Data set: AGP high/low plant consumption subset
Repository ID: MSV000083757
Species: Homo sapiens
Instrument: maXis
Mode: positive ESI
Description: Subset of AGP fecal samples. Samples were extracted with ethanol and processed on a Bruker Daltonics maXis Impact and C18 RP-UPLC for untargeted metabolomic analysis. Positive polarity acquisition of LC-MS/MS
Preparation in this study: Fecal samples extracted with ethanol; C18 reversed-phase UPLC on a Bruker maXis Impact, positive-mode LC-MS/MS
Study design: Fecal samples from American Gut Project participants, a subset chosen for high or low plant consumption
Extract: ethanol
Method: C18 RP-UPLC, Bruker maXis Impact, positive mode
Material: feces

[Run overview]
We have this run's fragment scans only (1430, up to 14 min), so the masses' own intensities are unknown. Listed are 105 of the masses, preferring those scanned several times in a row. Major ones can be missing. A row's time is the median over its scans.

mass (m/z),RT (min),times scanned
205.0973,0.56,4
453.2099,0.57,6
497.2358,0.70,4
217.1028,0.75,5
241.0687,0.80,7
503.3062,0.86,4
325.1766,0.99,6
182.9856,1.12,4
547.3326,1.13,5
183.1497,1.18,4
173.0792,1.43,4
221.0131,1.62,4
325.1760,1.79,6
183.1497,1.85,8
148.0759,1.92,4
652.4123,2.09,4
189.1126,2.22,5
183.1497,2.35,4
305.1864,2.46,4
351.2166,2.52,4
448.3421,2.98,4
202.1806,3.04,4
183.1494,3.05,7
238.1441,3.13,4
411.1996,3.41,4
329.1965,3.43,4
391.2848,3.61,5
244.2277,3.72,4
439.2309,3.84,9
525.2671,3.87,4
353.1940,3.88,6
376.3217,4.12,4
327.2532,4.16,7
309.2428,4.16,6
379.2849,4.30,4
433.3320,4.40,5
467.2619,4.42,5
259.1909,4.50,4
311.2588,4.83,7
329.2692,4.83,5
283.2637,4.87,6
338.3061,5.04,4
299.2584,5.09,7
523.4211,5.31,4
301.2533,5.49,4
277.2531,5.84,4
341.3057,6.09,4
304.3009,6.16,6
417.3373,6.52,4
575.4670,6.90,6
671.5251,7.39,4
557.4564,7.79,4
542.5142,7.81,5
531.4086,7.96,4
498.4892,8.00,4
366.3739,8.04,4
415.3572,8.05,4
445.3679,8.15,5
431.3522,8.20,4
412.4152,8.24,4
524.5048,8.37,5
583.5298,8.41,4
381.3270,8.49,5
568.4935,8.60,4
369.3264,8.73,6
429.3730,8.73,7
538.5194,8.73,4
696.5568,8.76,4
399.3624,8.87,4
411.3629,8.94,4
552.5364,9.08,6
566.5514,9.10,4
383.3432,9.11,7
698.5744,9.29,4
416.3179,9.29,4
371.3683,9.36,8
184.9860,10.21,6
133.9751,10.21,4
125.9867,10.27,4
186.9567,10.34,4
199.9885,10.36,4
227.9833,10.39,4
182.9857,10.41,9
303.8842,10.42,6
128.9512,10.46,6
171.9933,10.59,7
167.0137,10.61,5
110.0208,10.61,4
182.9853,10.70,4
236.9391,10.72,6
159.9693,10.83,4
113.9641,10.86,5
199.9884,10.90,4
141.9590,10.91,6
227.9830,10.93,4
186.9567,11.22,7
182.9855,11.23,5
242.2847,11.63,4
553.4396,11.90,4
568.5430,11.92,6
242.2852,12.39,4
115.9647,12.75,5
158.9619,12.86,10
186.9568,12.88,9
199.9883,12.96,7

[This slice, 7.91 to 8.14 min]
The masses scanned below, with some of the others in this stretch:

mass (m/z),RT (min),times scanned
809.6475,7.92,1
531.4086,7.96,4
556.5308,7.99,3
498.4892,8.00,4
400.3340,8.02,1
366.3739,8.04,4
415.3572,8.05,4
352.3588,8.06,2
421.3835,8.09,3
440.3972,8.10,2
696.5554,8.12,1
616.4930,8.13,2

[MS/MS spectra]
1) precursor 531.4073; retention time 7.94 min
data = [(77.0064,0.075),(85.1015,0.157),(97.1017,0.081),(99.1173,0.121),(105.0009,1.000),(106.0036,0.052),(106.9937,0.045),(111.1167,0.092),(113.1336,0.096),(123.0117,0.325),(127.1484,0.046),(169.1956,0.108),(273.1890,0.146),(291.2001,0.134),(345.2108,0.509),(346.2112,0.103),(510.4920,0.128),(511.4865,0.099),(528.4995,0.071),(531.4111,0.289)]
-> [M+H]+ of C30H58O5S; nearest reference CCCCCCCCCCCCOC(=O)CCSCCC(=O)OCCCCCCC(O)CCCCC, or a close isomer. Chain, branch and double-bond positions are not determined. (Organic acids and derivatives / Carboxylic acids and derivatives).
Fragment ions: 77.0064: C2H5OS+; 85.1015: C6H13+; 97.1017: C7H13+; 99.1173: C7H15+; 105.0009: C3H5O2S+; 111.1167: C8H15+; 113.1336: C8H17+; 123.0117: C3H7O3S+; 127.1484: C9H19+; 169.1956: C12H25+; 273.1890: C15H29O2S+; 291.2001: C15H31O3S+; 345.2108: C18H33O4S+; 531.4111: C30H59O5S+ (precursor)

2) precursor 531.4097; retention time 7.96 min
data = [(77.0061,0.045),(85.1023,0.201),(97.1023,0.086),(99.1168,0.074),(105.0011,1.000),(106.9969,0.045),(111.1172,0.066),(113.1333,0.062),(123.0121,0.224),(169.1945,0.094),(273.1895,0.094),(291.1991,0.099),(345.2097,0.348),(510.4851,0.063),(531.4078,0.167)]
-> [M+H]+ of C30H58O5S; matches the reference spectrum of CCCCCCCCCCCCOC(=O)CCSCCC(=O)OCCCCCCC(O)CCCCC. Branching and double-bond position are not determined by this spectrum. (Organic acids and derivatives / Carboxylic acids and derivatives).
Fragment ions: 77.0061: C2H5OS+; 85.1023: C6H13+; 97.1023: C7H13+; 99.1168: C7H15+; 105.0011: C3H5O2S+; 111.1172: C8H15+; 113.1333: C8H17+; 123.0121: C3H7O3S+; 273.1895: C15H29O2S+; 531.4078: C30H59O5S+ (precursor)

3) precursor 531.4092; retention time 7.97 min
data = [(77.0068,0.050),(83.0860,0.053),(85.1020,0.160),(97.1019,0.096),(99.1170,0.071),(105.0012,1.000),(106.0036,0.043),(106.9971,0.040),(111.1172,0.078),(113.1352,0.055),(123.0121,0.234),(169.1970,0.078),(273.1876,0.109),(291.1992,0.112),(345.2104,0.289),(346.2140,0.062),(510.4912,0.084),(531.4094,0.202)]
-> Level 2: C30H58O5S | [M+H]+ | CCCCCCCCCCCCOC(=O)CCSCCC(=O)OCCCCCCC(O)CCCCC Chain isomers are possible. Class: Carboxylic acids and derivatives.
Fragment ions: 77.0068: C2H5OS+; 83.0860: C6H11+; 85.1020: C6H13+; 97.1019: C7H13+; 99.1170: C7H15+; 105.0012: C3H5O2S+; 111.1172: C8H15+; 123.0121: C3H7O3S+; 291.1992: C15H31O3S+; 345.2104: C18H33O4S+; 531.4094: C30H59O5S+ (precursor)

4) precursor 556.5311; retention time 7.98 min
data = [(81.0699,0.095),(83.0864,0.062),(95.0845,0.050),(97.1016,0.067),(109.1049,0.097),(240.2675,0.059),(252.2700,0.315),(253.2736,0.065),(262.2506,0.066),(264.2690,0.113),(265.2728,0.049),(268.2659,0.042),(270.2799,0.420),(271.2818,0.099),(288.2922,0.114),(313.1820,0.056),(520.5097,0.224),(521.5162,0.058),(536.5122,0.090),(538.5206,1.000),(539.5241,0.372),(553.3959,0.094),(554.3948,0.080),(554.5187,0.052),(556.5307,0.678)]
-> Ion C34H70NO4+, likely [M+H]+ of C34H69NO4; structure open. (p = 0.94). Class: Sphingolipids.
Fragment ions: 81.0699: C6H9+; 83.0864: C6H11+; 97.1016: C7H13+; 252.2700: C17H34N+; 264.2690: C18H34N+; 270.2799: C17H36NO+; 520.5097: C34H66NO2+ loss of 2 H2O; 538.5206: C34H68NO3+ loss of H2O; 556.5307: C34H70NO4+ (precursor)

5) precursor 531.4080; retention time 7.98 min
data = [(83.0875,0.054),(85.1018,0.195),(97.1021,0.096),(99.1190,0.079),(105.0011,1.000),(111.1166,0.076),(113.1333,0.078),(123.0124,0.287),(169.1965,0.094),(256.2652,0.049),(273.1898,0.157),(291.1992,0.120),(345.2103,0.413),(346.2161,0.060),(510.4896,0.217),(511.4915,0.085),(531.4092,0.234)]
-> [M+H]+ of C30H58O5S; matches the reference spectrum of C(C)CCCCCCCCCCOC(=O)CCSCCC(=O)OCCCCCCC(O)CCCCC. The spectrum does not place double bonds or branches. Compound class: Organic acids and derivatives > Carboxylic acids and derivatives.
Fragment ions: 85.1018: C6H13+; 97.1021: C7H13+; 105.0011: C3H5O2S+; 111.1166: C8H15+; 113.1333: C8H17+; 123.0124: C3H7O3S+; 169.1965: C12H25+; 273.1898: C15H29O2S+; 291.1992: C15H31O3S+; 345.2103: C18H33O4S+; 531.4092: C30H59O5S+ (precursor)

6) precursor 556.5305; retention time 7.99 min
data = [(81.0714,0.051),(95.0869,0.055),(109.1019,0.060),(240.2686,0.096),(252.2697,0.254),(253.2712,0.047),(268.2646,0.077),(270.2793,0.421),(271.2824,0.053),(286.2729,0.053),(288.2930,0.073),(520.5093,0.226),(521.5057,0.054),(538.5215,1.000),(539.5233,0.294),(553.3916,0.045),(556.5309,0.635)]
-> Ion C34H70NO4+, likely [M+H]+ of C34H69NO4; structure open. (p = 0.98). Class: Sphingolipids.
Fragment ions: 95.0869: C7H11+; 109.1019: C8H13+; 240.2686: C16H34N+; 252.2697: C17H34N+; 268.2646: C17H34NO+; 270.2793: C17H36NO+; 520.5093: C34H66NO2+ loss of 2 H2O; 538.5215: C34H68NO3+ loss of H2O; 556.5309: C34H70NO4+ (precursor)

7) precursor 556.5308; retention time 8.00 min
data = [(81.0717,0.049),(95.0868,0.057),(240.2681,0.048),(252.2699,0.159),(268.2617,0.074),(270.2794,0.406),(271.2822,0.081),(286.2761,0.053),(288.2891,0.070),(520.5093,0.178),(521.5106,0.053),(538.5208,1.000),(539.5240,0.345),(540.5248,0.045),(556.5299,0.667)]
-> Ion C34H70NO4+, likely [M+H]+ of C34H69NO4; structure open. (p = 0.98). Class: Sphingolipids.
Fragment ions: 95.0868: C7H11+; 252.2699: C17H34N+; 270.2794: C17H36NO+; 286.2761: C17H36NO2+; 538.5208: C34H68NO3+ loss of H2O; 556.5299: C34H70NO4+ (precursor)

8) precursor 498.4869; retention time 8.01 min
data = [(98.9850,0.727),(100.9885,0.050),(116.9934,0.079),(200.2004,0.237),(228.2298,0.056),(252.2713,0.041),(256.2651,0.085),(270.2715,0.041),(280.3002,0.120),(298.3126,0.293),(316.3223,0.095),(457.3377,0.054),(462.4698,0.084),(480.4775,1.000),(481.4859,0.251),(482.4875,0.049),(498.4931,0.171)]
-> Composition C31H64NO3+; not identified further.

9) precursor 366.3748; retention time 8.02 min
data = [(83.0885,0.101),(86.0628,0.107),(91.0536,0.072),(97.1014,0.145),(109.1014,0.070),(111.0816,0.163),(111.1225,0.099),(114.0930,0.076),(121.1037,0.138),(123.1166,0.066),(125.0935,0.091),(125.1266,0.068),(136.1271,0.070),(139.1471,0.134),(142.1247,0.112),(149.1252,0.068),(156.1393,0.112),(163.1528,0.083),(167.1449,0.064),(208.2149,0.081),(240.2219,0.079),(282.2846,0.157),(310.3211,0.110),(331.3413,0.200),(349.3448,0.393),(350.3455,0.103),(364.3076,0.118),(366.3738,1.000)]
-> Best ion formula, uncertain: C24H48NO+. A better scan would help confirm this.

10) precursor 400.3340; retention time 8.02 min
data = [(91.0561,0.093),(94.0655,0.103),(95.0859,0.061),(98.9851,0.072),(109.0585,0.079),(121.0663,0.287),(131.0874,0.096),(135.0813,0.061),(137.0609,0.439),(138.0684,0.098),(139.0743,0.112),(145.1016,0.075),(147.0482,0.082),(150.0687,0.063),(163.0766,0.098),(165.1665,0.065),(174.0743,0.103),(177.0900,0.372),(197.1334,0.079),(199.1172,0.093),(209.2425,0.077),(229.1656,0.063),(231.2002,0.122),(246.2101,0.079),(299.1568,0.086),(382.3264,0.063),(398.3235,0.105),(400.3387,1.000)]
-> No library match. No confident formula. Fragments with one fitting formula: 145.1016 C11H13+, 135.0813 C9H11O+, 95.0859 C7H11+, 94.0655 C6H8N+.

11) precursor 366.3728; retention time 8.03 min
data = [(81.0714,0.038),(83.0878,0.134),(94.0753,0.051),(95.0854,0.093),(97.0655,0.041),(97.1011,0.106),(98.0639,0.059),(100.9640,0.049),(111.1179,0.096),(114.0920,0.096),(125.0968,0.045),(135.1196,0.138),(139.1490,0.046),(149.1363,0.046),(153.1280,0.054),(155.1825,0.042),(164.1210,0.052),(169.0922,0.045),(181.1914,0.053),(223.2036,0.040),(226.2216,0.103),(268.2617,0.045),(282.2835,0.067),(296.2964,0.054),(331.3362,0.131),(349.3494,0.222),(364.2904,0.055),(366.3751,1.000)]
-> Best ion formula, uncertain: C24H48NO+.

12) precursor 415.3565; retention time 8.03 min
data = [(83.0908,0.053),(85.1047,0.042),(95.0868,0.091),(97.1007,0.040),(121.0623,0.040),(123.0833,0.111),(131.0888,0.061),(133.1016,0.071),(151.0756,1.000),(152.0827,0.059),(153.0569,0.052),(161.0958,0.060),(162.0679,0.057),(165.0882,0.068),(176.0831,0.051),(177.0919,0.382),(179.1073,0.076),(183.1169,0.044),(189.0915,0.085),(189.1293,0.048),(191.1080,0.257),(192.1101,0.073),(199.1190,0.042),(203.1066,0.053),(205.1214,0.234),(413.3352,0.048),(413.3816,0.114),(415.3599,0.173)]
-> Composition C28H47O2+; not identified further. (p = 0.99).
Structure candidates for C28H46O2 [M+H]+, most likely first: 14% CC(C)=CCCC(C)CCCC(C)CCCC1(C)CCc2cc(O)c(C)c(C)c2O1; 7% CC(C)=CCCC(C)CCCC(C)CCCC1(C)CCc2c(C)c(O)cc(C)c2O1; 79% other
Fragment ions: 95.0868: C7H11+; 97.1007: C7H13+; 133.1016: C10H13+; 151.0756: C9H11O2+; 177.0919: C11H13O2+; 179.1073: C11H15O2+; 183.1169: C14H15+; 189.0915: C12H13O2+; 191.1080: C12H15O2+; 203.1066: C13H15O2+; 415.3599: C28H47O2+ (precursor)

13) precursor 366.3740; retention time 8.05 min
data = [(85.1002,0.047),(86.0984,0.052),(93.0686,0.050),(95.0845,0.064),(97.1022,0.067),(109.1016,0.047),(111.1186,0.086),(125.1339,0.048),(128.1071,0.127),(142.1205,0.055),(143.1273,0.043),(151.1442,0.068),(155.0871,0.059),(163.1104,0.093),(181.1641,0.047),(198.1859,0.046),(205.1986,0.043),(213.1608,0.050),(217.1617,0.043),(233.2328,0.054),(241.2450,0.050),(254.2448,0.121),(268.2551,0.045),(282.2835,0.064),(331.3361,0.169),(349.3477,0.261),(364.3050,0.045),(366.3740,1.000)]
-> Probably FA 24:1 amide, C24H47NO, as [M+H]+.

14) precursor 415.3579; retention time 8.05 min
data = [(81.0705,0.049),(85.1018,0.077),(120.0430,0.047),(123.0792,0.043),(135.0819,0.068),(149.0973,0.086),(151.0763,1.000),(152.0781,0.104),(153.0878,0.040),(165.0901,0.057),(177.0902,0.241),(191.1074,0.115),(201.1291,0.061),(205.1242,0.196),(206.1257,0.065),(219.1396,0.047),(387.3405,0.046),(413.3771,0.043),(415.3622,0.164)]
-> Composition C28H47O2+; not identified further. (p = 0.99).
Structure candidates for C28H46O2 [M+H]+, most likely first: 15% CC(C)=CCCC(C)CCCC(C)CCCC1(C)CCc2cc(O)c(C)c(C)c2O1; 7% CC(C)=CCCC(C)CCCC(C)CCCC1(C)CCc2c(C)c(O)cc(C)c2O1; 78% other
Fragment ions: 81.0705: C6H9+; 85.1018: C6H13+; 135.0819: C9H11O+; 149.0973: C10H13O+; 151.0763: C9H11O2+; 191.1074: C12H15O2+; 201.1291: C14H17O+; 219.1396: C14H19O2+; 415.3622: C28H47O2+ (precursor)

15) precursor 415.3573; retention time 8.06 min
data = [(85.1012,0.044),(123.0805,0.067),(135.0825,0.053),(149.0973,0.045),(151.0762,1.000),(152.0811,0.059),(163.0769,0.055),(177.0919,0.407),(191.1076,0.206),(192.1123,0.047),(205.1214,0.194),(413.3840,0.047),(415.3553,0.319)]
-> Best ion formula, uncertain: C28H47O2+. (p = 0.87). Class: Prenol lipids.
Structure candidates for C28H46O2 [M+H]+, most likely first: 25% CC(C)=CCCC(C)CCCC(C)CCCC1(C)CCc2cc(O)c(C)c(C)c2O1; 13% CC(C)=CCCC(C)CCCC(C)CCCC1(C)CCc2c(C)c(O)cc(C)c2O1; 62% other
Fragment ions: 85.1012: C6H13+; 123.0805: C8H11O+; 149.0973: C10H13O+; 151.0762: C9H11O2+; 163.0769: C10H11O2+; 177.0919: C11H13O2+; 191.1076: C12H15O2+; 415.3553: C28H47O2+ (precursor)

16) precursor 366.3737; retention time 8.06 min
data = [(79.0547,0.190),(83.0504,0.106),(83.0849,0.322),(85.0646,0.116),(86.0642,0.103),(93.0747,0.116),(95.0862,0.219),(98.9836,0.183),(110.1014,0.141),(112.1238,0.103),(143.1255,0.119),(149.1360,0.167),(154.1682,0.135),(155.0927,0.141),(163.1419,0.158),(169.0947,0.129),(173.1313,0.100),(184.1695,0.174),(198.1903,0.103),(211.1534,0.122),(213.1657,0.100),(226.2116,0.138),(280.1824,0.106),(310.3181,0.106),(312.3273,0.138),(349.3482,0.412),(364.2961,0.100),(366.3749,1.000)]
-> Best ion formula, uncertain: C24H48NO+.

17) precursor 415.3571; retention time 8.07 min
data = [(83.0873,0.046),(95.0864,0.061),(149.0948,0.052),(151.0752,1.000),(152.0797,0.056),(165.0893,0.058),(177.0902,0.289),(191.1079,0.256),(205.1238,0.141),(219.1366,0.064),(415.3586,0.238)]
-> Composition C28H47O2+; not identified further. A better scan would help confirm this. (p = 0.97).
Structure candidates for C28H46O2 [M+H]+, most likely first: 14% CC(C)=CCCC(C)CCCC(C)CCCC1(C)CCc2cc(O)c(C)c(C)c2O1; 6% CC(C)=CCCC(C)CCCC(C)CCCC1(C)CCc2c(C)c(O)cc(C)c2O1; 80% other
Fragment ions: 95.0864: C7H11+; 151.0752: C9H11O2+; 191.1079: C12H15O2+; 205.1238: C13H17O2+; 415.3586: C28H47O2+ (precursor)

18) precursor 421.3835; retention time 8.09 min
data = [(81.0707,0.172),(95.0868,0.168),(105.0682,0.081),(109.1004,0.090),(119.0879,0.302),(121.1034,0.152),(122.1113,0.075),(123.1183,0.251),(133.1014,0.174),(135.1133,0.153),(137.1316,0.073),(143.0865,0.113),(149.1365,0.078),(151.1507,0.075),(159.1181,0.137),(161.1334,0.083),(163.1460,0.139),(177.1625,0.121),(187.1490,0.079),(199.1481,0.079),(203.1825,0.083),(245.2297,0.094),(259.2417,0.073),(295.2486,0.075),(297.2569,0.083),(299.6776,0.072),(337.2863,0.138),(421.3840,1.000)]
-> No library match. No confident formula. Fragments with one fitting formula: 161.1334 C12H17+, 143.0865 C11H11+, 135.1133 C5H15N2O2+, 133.1014 C10H13+, 81.0707 C6H9+.

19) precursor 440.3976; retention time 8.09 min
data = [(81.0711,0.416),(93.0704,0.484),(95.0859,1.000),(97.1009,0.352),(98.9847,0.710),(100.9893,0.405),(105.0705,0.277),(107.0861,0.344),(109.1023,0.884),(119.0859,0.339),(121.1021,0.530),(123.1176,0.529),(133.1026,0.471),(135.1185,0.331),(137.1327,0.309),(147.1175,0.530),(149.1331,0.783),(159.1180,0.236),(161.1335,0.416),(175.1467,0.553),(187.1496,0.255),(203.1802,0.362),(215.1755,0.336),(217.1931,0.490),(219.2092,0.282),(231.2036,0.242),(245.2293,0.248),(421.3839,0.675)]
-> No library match. No confident formula. Fragments with one fitting formula: 161.1335 C12H17+, 159.1180 C12H15+, 149.1331 C11H17+, 147.1175 C11H15+, 137.1327 C10H17+, 123.1176 C9H15+, 121.1021 C9H13+, 119.0859 C9H11+, 107.0861 C8H11+, 105.0705 C8H9+, 95.0859 C7H11+, 93.0704 C7H9+.

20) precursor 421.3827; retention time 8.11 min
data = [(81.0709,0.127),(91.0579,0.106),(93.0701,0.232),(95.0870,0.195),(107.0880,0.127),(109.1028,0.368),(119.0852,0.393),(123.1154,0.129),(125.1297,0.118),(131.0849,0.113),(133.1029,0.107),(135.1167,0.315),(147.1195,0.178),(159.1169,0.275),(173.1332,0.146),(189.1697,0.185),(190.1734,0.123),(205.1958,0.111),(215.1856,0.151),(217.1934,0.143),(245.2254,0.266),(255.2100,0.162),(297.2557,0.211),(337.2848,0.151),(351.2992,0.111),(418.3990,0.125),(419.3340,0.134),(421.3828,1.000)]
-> Best ion formula, uncertain: C31H49+.

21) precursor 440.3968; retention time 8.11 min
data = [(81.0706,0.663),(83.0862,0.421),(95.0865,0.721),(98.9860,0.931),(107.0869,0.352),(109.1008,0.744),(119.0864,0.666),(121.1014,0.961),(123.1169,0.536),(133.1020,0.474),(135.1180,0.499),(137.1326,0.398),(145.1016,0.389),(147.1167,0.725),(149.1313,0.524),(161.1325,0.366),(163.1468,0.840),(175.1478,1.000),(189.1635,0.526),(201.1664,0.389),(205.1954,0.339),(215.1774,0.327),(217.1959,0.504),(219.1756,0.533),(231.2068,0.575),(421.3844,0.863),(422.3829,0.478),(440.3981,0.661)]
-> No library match. No confident formula. Fragments with one fitting formula: 145.1016 C11H13+, 137.1326 C10H17+, 133.1020 C10H13+, 123.1169 C9H15+, 121.1014 C9H13+, 119.0864 C9H11+, 83.0862 C6H11+, 81.0706 C6H9+.

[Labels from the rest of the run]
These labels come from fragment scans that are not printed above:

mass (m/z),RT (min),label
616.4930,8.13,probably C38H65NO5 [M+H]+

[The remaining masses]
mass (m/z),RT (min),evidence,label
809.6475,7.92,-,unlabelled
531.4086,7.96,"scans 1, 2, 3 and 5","putatively CCCCCCCCCCCCOC(=O)CCSCCC(=O)OCCCCCCC(O)CCCCC or an isomer, C30H58O5S [M+H]+, usually a lab contaminant"
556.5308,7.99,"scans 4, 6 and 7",probably C34H69NO4 [M+H]+
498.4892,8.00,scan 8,probably C31H64NO3+
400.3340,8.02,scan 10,unlabelled
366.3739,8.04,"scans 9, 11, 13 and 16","likely FA 24:1 amide, C24H47NO [M+H]+, usually a lab contaminant"
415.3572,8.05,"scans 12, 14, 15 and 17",C28H47O2+
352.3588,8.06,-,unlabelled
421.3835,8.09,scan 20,tentatively C31H49+
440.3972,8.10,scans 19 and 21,unlabelled
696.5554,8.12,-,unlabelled